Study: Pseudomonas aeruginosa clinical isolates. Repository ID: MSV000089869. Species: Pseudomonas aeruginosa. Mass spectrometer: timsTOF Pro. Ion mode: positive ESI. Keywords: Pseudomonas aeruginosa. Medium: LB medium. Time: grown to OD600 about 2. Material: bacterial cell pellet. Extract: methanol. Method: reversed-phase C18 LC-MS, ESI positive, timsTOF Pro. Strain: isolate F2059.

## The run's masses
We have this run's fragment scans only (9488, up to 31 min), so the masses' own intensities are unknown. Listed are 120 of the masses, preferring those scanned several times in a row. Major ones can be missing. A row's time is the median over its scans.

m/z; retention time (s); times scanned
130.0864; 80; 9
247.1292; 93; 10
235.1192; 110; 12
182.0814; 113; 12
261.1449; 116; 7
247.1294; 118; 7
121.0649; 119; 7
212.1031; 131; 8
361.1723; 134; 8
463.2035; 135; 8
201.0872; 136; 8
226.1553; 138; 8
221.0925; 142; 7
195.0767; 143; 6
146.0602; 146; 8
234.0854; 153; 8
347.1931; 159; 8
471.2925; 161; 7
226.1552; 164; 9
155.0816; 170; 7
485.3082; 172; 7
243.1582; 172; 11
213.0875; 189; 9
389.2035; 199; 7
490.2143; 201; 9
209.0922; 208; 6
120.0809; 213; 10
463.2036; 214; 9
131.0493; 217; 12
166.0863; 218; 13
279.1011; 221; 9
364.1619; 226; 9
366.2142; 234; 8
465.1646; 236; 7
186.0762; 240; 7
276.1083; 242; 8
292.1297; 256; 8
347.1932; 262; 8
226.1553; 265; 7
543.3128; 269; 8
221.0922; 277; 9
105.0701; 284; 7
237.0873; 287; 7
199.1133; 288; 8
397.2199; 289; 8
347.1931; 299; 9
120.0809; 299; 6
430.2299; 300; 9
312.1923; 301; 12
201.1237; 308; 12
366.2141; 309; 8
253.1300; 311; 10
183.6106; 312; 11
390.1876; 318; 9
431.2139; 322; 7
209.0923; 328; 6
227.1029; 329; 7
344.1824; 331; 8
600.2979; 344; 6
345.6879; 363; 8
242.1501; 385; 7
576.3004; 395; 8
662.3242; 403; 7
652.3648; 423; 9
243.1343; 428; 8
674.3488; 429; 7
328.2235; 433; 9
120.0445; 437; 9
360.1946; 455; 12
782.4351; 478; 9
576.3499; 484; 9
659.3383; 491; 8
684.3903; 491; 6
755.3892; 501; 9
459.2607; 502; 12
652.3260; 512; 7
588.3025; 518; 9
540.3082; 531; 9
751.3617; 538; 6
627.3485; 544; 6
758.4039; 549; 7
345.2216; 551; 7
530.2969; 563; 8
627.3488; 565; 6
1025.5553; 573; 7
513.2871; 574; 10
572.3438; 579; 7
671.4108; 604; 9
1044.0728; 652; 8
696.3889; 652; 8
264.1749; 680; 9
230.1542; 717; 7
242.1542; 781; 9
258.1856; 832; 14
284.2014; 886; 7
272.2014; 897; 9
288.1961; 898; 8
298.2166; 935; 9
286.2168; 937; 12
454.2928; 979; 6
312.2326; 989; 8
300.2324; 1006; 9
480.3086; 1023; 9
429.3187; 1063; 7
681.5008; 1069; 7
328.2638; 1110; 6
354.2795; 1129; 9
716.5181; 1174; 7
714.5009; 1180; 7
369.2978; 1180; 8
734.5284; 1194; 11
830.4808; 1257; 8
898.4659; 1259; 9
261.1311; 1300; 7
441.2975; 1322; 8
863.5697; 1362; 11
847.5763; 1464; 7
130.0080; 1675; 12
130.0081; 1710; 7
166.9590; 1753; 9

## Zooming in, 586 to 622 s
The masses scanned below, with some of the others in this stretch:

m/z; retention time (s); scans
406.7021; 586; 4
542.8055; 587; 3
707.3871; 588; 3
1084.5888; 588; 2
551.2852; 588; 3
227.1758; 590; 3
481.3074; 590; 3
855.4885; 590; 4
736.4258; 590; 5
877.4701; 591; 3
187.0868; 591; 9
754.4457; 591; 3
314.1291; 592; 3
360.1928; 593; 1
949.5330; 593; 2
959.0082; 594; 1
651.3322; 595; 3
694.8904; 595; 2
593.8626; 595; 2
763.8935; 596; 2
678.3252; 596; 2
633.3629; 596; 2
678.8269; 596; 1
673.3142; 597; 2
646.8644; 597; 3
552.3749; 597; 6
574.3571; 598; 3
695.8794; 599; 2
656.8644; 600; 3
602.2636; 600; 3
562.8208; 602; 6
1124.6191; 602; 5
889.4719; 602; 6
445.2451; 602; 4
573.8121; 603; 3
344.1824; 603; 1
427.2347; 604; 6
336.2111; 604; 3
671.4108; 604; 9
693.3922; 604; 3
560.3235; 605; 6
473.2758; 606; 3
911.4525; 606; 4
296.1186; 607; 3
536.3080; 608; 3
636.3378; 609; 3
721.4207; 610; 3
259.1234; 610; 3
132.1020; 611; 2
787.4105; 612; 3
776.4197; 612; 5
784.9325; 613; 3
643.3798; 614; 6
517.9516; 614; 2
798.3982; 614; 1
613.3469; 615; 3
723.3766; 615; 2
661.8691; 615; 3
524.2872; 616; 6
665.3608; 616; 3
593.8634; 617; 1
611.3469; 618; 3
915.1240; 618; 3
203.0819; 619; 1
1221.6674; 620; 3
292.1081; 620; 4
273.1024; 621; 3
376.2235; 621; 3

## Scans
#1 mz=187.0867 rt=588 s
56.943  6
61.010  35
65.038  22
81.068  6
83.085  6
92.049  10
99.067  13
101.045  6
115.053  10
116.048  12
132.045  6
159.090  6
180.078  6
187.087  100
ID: C11H11N2O+; most likely C11H10N2O as [M+H]+. No structure assigned.

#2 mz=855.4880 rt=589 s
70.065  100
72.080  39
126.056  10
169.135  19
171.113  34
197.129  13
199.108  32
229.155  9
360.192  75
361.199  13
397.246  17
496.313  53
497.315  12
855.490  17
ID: Small ions: 171.113 C8H15N2O2+, 126.056 C6H8NO2+, 70.065 C4H8N+. Possible markers: 70.065 (proline immonium). Formula: undetermined. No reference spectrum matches.

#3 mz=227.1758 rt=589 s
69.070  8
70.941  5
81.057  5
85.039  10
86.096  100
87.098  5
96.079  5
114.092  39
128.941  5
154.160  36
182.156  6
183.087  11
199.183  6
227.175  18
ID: C12H23N2O2+; most likely C12H22N2O2 as [M+H]+. No structure assigned. Confidence 0.91. Class: Carboxylic acids and derivatives. This scan alone may not settle the call.
Peak formulas, by exact mass: 69.070 C5H9+; 85.039 C3H5N2O+; 86.096 C5H12N+; 114.092 C6H12NO+; 154.160 C10H20N+ (loss of C2H3NO2); 227.175 C12H23N2O2+ precursor
Chance of each structure for C12H22N2O2 [M+H]+: Cyclo(L-leucyl-leucyl), CC(C)CC1NC(=O)C(CC(C)C)NC1=O (30%); Cyclo-(Leu-Ile), CCC(C)C1N=C(O)C(CC(C)C)N=C1O (9%); cyclo(L-isoleucyl-isoleucyl), CCC(C)C1NC(=O)C(C(C)CC)NC1=O (5%); none of these (56%)

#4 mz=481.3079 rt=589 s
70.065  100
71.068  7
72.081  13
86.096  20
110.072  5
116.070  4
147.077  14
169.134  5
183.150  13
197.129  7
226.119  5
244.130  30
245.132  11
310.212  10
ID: Small ions: 169.134 C9H17N2O+, 86.096 C5H12N+, 72.081 C4H10N+, 70.065 C4H8N+. Possible markers: 86.096 (leucine or isoleucine immonium), 70.065 (proline immonium). Formula: undetermined. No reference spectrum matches.

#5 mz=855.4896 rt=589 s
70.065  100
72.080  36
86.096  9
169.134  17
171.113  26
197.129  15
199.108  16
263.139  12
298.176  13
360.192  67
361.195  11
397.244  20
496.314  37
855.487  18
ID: Small ions: 171.113 C8H15N2O2+, 169.134 C9H17N2O+, 86.096 C5H12N+, 72.080 C4H10N+, 70.065 C4H8N+. Possible markers: 70.065 (proline immonium). Formula: undetermined. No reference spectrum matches.

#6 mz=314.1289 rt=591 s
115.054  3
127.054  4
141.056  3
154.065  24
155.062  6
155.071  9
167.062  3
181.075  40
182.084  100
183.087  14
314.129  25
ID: Tentatively 3-(9H-pyrido[3,4-b]indol-1-ylmethyl)-1,3-dihydroindol-2-one, O=C1Nc2ccccc2C1Cc1nccc2c1[nH]c1ccccc12 (C20H15N3O, [M+H]+). Confidence 0.65.
Peak formulas, by exact mass: 127.054 C10H7+; 154.065 C11H8N+; 181.075 C12H9N2+; 182.084 C12H10N2+•; 314.129 C20H16N3O+ precursor
Chance of each structure for C20H15N3O [M+H]+: 3-(9H-pyrido[3,4-b]indol-1-ylmethyl)-1,3-dihydroindol-2-one, O=C1Nc2ccccc2C1Cc1nccc2c1[nH]c1ccccc12 (65%); none of these (35%)

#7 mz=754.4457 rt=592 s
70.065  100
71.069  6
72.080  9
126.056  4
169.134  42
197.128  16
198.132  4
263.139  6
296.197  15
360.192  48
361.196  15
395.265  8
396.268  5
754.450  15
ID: Small ions: 169.134 C9H17N2O+, 72.080 C4H10N+, 70.065 C4H8N+. Possible markers: 70.065 (proline immonium). Formula: undetermined. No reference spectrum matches.

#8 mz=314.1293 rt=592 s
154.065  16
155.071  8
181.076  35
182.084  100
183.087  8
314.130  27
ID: Tentatively 3-(9H-pyrido[3,4-b]indol-1-ylmethyl)-1,3-dihydroindol-2-one, O=C1Nc2ccccc2C1Cc1nccc2c1[nH]c1ccccc12 (C20H15N3O, [M+H]+). Confidence 0.66.
Peak formulas, by exact mass: 154.065 C11H8N+; 181.076 C12H9N2+; 182.084 C12H10N2+•; 314.130 C20H16N3O+ precursor
Chance of each structure for C20H15N3O [M+H]+: 3-(9H-pyrido[3,4-b]indol-1-ylmethyl)-1,3-dihydroindol-2-one, O=C1Nc2ccccc2C1Cc1nccc2c1[nH]c1ccccc12 (66%); none of these (34%)

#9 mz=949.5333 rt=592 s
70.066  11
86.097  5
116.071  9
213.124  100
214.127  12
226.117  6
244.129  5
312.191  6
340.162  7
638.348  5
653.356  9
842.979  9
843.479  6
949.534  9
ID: Small ions: 116.071 C5H10NO2+, 70.066 C4H8N+. Formula: undetermined. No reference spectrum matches.

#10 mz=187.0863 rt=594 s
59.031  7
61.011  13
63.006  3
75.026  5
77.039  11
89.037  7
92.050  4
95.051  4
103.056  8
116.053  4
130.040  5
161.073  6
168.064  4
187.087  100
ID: Best ion formula, uncertain: C11H11N2O+. This scan alone may not settle the call.

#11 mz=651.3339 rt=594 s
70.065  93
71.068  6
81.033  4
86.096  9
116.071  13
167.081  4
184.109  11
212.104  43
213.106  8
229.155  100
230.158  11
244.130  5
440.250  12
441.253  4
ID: Small ions: 116.071 C5H10NO2+, 86.096 C5H12N+, 70.065 C4H8N+. Possible markers: 70.065 (proline immonium). Formula: undetermined. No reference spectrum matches.

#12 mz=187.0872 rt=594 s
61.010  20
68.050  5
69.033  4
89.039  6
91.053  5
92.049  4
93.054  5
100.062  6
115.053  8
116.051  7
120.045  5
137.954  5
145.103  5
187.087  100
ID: Best ion formula, uncertain: C11H11N2O+. This scan alone may not settle the call.

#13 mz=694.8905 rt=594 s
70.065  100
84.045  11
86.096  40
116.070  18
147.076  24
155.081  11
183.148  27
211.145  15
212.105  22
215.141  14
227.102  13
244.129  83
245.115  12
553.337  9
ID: Small ions: 147.076 C5H11N2O3+, 86.096 C5H12N+, 84.045 C4H6NO+, 70.065 C4H8N+. Possible markers: 86.096 (leucine or isoleucine immonium), 70.065 (proline immonium). Formula: undetermined. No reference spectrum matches.

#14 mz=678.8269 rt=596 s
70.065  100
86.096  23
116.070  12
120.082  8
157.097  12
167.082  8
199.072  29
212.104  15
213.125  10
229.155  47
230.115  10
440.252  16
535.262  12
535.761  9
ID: Small ions: 120.082 C8H10N+, 86.096 C5H12N+, 70.065 C4H8N+. Possible markers: 86.096 (leucine or isoleucine immonium), 70.065 (proline immonium). Formula: undetermined. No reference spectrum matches.

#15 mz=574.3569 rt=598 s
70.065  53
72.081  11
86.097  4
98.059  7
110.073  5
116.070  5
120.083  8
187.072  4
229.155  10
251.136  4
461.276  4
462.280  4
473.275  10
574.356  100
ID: C28H49N5NaO6+; most likely C28H49N5O6 as [M+Na]+. No structure assigned. This ion alone may not settle the call. Confidence 0.90.
Peak formulas, by exact mass: 70.065 C4H8N+; 72.081 C4H10N+; 86.097 C5H12N+; 98.059 C5H8NO+; 116.070 C5H10NO2+; 229.155 C11H21N2O3+; 251.136 C8H19N4O5+; 574.356 C28H49N5NaO6+ precursor

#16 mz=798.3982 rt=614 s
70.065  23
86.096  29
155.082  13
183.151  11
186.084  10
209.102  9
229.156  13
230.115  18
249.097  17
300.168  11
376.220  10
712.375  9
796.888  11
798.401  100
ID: Small ions: 155.082 C7H11N2O2+, 70.065 C4H8N+. Possible markers: 70.065 (proline immonium). Formula: undetermined. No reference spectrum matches.

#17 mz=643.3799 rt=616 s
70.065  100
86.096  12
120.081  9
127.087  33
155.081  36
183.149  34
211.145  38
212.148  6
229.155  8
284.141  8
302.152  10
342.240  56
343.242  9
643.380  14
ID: C33H51N6O7+; most likely C33H50N6O7 as [M+H]+. No structure assigned. Confidence 0.97. Class: Polypeptides.
Peak formulas, by exact mass: 70.065 C4H8N+; 86.096 C5H12N+; 120.081 C8H10N+; 127.087 C6H11N2O+; 155.081 C7H11N2O2+; 183.149 C10H19N2O+; 211.145 C11H19N2O2+; 229.155 C11H21N2O3+; 284.141 C16H18N3O2+; 342.240 C17H32N3O4+; 643.380 C33H51N6O7+ precursor
Chance of each structure for C33H50N6O7 [M+H]+: CCC(C)C(NC(=O)C(NC(=O)C1CCCN1C(=O)C(Cc1ccccc1)NC(=O)C1CCCN1C(=O)CN)C(C)CC)C(=O)O (20%); CCC(C)C(NC(=O)C1CCCN1C(=O)C(Cc1ccccc1)NC(=O)C1CCCN1C(=O)CN)C(=O)NC(CC(C)C)C(=O)O (8%); none of these (72%)

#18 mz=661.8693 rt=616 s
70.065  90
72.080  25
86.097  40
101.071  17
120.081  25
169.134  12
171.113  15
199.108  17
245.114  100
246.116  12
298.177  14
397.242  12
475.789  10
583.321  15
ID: Small ions: 169.134 C9H17N2O+, 120.081 C8H10N+, 101.071 C4H9N2O+, 86.097 C5H12N+, 72.080 C4H10N+, 70.065 C4H8N+. Possible markers: 120.081 (phenylalanine immonium), 86.097 (leucine or isoleucine immonium), 70.065 (proline immonium). Formula: undetermined. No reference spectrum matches.

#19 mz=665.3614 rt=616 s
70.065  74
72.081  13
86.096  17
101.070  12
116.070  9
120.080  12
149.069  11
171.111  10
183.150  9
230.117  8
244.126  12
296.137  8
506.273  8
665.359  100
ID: Elutes with scan 17, and the two masses fit one molecule, C33H50N6O7, as [M+H]+ there and [M+Na]+ here. From this scan alone: Small ions: 120.080 C8H10N+, 116.070 C5H10NO2+, 86.096 C5H12N+, 72.081 C4H10N+, 70.065 C4H8N+. Possible markers: 120.080 (phenylalanine immonium), 86.096 (leucine or isoleucine immonium), 70.065 (proline immonium). Formula: undetermined. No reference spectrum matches.

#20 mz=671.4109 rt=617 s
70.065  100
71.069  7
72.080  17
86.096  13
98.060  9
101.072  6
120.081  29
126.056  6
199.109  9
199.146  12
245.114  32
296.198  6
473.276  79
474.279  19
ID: Best ion formula, uncertain: C35H55N6O7+. Confidence 0.52.
Peak formulas, by exact mass: 70.065 C4H8N+; 72.080 C4H10N+; 86.096 C5H12N+; 98.060 C5H8NO+; 101.072 C4H9N2O+; 120.081 C8H10N+; 126.056 C6H8NO2+; 199.109 C9H15N2O3+; 473.276 C25H37N4O5+
Chance of each structure for C35H54N6O7 [M+H]+: CC(C)CC(NC(=O)C(Cc1ccccc1)NC(=O)C1CCCN1C(=O)C1CCCN1C(=O)C(NC(=O)C(N)C(C)C)C(C)C)C(=O)O (13%); none of these (87%)

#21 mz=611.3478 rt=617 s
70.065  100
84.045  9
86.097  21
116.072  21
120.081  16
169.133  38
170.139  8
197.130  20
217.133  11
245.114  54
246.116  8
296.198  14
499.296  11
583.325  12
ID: Small ions: 120.081 C8H10N+, 86.097 C5H12N+, 70.065 C4H8N+. Possible markers: 120.081 (phenylalanine immonium), 86.097 (leucine or isoleucine immonium), 70.065 (proline immonium). Formula: undetermined. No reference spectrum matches.

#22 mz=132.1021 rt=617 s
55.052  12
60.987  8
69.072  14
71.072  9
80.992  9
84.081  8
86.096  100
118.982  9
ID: C6H14NO2+; most likely C6H13NO2 as [M+H]+. No structure assigned. This scan alone may not settle the call. Confidence 0.92.
Peak formulas, by exact mass: 84.081 C5H10N+ (loss of CH4O2); 86.096 C5H12N+ (loss of CH2O2)
Chance of each structure for C6H13NO2 [M+H]+: Isoleucine, CCC(C)C(N)C(=O)O (26%); Leucine, CC(C)CC(N)C(=O)O (7%); Norleucine, CCCCC(N)C(=O)O (6%); none of these (61%)

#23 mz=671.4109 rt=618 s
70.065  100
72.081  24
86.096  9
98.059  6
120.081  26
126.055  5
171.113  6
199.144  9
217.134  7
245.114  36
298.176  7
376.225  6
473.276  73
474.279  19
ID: Best ion formula, uncertain: C35H55N6O7+. Confidence 0.52.
Peak formulas, by exact mass: 70.065 C4H8N+; 72.081 C4H10N+; 86.096 C5H12N+; 98.059 C5H8NO+; 120.081 C8H10N+; 126.055 C6H8NO2+; 171.113 C8H15N2O2+; 199.144 C10H19N2O2+; 217.134 C13H17N2O+; 298.176 C14H24N3O4+; 473.276 C25H37N4O5+
Chance of each structure for C35H54N6O7 [M+H]+: CC(C)CC(NC(=O)C(Cc1ccccc1)NC(=O)C1CCCN1C(=O)C1CCCN1C(=O)C(NC(=O)C(N)C(C)C)C(C)C)C(=O)O (13%); none of these (87%)

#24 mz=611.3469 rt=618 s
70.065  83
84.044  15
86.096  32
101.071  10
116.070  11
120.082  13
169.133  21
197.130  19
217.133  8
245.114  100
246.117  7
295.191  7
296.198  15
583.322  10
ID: Small ions: 120.082 C8H10N+, 116.070 C5H10NO2+, 101.071 C4H9N2O+, 86.096 C5H12N+, 84.044 C4H6NO+, 70.065 C4H8N+. Possible markers: 86.096 (leucine or isoleucine immonium), 84.044 (glutamate or glutamine fragment), 70.065 (proline immonium). Formula: undetermined. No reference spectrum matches.

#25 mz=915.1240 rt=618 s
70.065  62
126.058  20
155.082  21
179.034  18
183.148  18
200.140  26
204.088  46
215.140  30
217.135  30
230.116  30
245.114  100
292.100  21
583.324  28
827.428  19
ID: Small ions: 155.082 C7H11N2O2+, 70.065 C4H8N+. Possible markers: 70.065 (proline immonium). Formula: undetermined. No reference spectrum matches.

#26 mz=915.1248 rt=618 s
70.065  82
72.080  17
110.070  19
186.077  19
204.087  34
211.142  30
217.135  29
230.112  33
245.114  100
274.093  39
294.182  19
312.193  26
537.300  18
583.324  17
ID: Small ions: 70.065 C4H8N+. Possible markers: 70.065 (proline immonium). Formula: undetermined. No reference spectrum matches.

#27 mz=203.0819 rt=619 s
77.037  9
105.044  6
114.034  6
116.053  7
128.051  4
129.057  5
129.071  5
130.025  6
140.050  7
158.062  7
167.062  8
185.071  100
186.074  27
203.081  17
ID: Likely Vasicinone, O=c1c2ccccc2nc2n1CCC2O (C11H10N2O2, [M+H]+). Confidence 0.81. Class: Diazanaphthalenes. This scan alone may not settle the call.
Peak formulas, by exact mass: 129.071 C10H9+ (loss of CH2N2O2); 140.050 C10H6N+ (loss of CH5NO2); 185.071 C11H9N2O+ (loss of H2O); 203.081 C11H11N2O2+ precursor
Chance of each structure for C11H10N2O2 [M+H]+: Vasicinone, O=c1c2ccccc2nc2n1CCC2O (81%); none of these (19%)

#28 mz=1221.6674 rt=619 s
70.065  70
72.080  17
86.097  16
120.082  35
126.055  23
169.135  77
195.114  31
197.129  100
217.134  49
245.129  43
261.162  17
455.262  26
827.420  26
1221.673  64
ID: Small ions: 120.082 C8H10N+, 86.097 C5H12N+, 70.065 C4H8N+. Possible markers: 120.082 (phenylalanine immonium), 86.097 (leucine or isoleucine immonium), 70.065 (proline immonium). Formula: undetermined. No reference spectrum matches.

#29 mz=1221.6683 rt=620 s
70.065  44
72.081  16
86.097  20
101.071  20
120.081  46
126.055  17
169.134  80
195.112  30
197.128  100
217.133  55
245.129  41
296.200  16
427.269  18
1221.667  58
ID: Small ions: 120.081 C8H10N+, 101.071 C4H9N2O+, 86.097 C5H12N+, 72.081 C4H10N+, 70.065 C4H8N+. Possible markers: 120.081 (phenylalanine immonium), 86.097 (leucine or isoleucine immonium), 70.065 (proline immonium). Formula: undetermined. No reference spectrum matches.

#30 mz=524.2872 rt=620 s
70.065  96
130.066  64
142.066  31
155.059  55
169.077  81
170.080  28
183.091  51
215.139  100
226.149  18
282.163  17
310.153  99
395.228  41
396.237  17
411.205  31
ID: Small ions: 142.066 C10H8N+, 130.066 C9H8N+, 70.065 C4H8N+. Possible markers: 130.066 (indole methylene), 70.065 (proline immonium). Formula: undetermined. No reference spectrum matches.

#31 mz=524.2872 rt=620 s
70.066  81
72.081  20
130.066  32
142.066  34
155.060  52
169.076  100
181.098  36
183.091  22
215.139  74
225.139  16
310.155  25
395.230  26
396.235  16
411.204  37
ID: Small ions: 72.081 C4H10N+, 70.066 C4H8N+. Possible markers: 70.066 (proline immonium). Formula: undetermined. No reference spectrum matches.

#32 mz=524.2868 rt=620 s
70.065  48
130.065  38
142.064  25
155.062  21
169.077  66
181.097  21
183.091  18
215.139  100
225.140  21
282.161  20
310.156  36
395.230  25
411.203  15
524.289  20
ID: Small ions: 130.065 C9H8N+, 70.065 C4H8N+. Possible markers: 130.065 (indole methylene), 70.065 (proline immonium). Formula: undetermined. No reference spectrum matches.

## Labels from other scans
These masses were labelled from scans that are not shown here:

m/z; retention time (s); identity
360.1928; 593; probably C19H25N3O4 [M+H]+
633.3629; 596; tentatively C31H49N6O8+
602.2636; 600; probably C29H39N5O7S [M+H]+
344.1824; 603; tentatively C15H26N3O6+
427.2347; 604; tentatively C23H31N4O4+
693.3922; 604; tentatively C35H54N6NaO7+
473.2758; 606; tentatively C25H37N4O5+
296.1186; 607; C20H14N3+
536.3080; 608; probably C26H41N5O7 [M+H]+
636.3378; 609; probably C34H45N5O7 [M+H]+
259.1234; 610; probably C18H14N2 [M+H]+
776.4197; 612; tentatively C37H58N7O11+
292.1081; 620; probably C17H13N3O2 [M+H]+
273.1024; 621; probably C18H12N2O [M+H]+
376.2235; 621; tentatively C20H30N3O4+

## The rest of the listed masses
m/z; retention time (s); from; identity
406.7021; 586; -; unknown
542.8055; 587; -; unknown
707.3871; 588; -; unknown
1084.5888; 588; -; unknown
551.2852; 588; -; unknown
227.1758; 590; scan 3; probably C12H22N2O2 [M+H]+
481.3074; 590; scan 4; unknown
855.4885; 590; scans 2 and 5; unknown
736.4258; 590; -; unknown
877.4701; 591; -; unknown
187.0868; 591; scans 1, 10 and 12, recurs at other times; probably C11H10N2O [M+H]+ (perhaps background, or a peak's tail)
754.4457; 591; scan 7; unknown
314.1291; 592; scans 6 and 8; tentatively 3-(9H-pyrido[3,4-b]indol-1-ylmethyl)-1,3-dihydroindol-2-one, C20H15N3O [M+H]+
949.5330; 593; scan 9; unknown
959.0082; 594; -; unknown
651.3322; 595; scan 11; unknown
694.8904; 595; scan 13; unknown
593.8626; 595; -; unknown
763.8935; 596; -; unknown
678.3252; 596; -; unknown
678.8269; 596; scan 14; unknown
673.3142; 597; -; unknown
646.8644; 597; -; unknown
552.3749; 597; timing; probably [M+H]+ of the molecule that gives 574.3571 (C28H49N5O6)
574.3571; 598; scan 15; probably C28H49N5O6 [M+Na]+
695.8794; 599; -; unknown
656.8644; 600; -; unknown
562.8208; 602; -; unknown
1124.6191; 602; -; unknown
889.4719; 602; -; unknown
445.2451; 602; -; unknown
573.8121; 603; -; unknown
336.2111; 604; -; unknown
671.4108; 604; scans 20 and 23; tentatively C35H55N6O7+
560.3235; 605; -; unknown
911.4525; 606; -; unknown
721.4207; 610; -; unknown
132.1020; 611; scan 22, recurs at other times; probably C6H13NO2 [M+H]+ (perhaps background, or a peak's tail)
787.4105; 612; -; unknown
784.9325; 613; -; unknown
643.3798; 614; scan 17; probably C33H50N6O7 [M+H]+
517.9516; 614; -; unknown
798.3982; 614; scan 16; unknown
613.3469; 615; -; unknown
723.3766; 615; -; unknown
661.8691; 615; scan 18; unknown
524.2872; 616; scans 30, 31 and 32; unknown
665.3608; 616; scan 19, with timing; probably [M+Na]+ of the molecule that gives 643.3798 (C33H50N6O7)
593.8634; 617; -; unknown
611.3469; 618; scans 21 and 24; unknown
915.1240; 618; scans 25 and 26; unknown
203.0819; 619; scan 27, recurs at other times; likely Vasicinone, C11H10N2O2 [M+H]+ (perhaps background, or a peak's tail)
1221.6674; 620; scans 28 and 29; unknown

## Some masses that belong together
- At 598 s, 2 masses probably come from one molecule, C28H49N5O6: 574.3571 [M+Na]+ and 552.3749 [M+H]+.
- At 614 s, 2 masses probably come from one molecule, C33H50N6O7: 643.3798 [M+H]+ and 665.3608 [M+Na]+.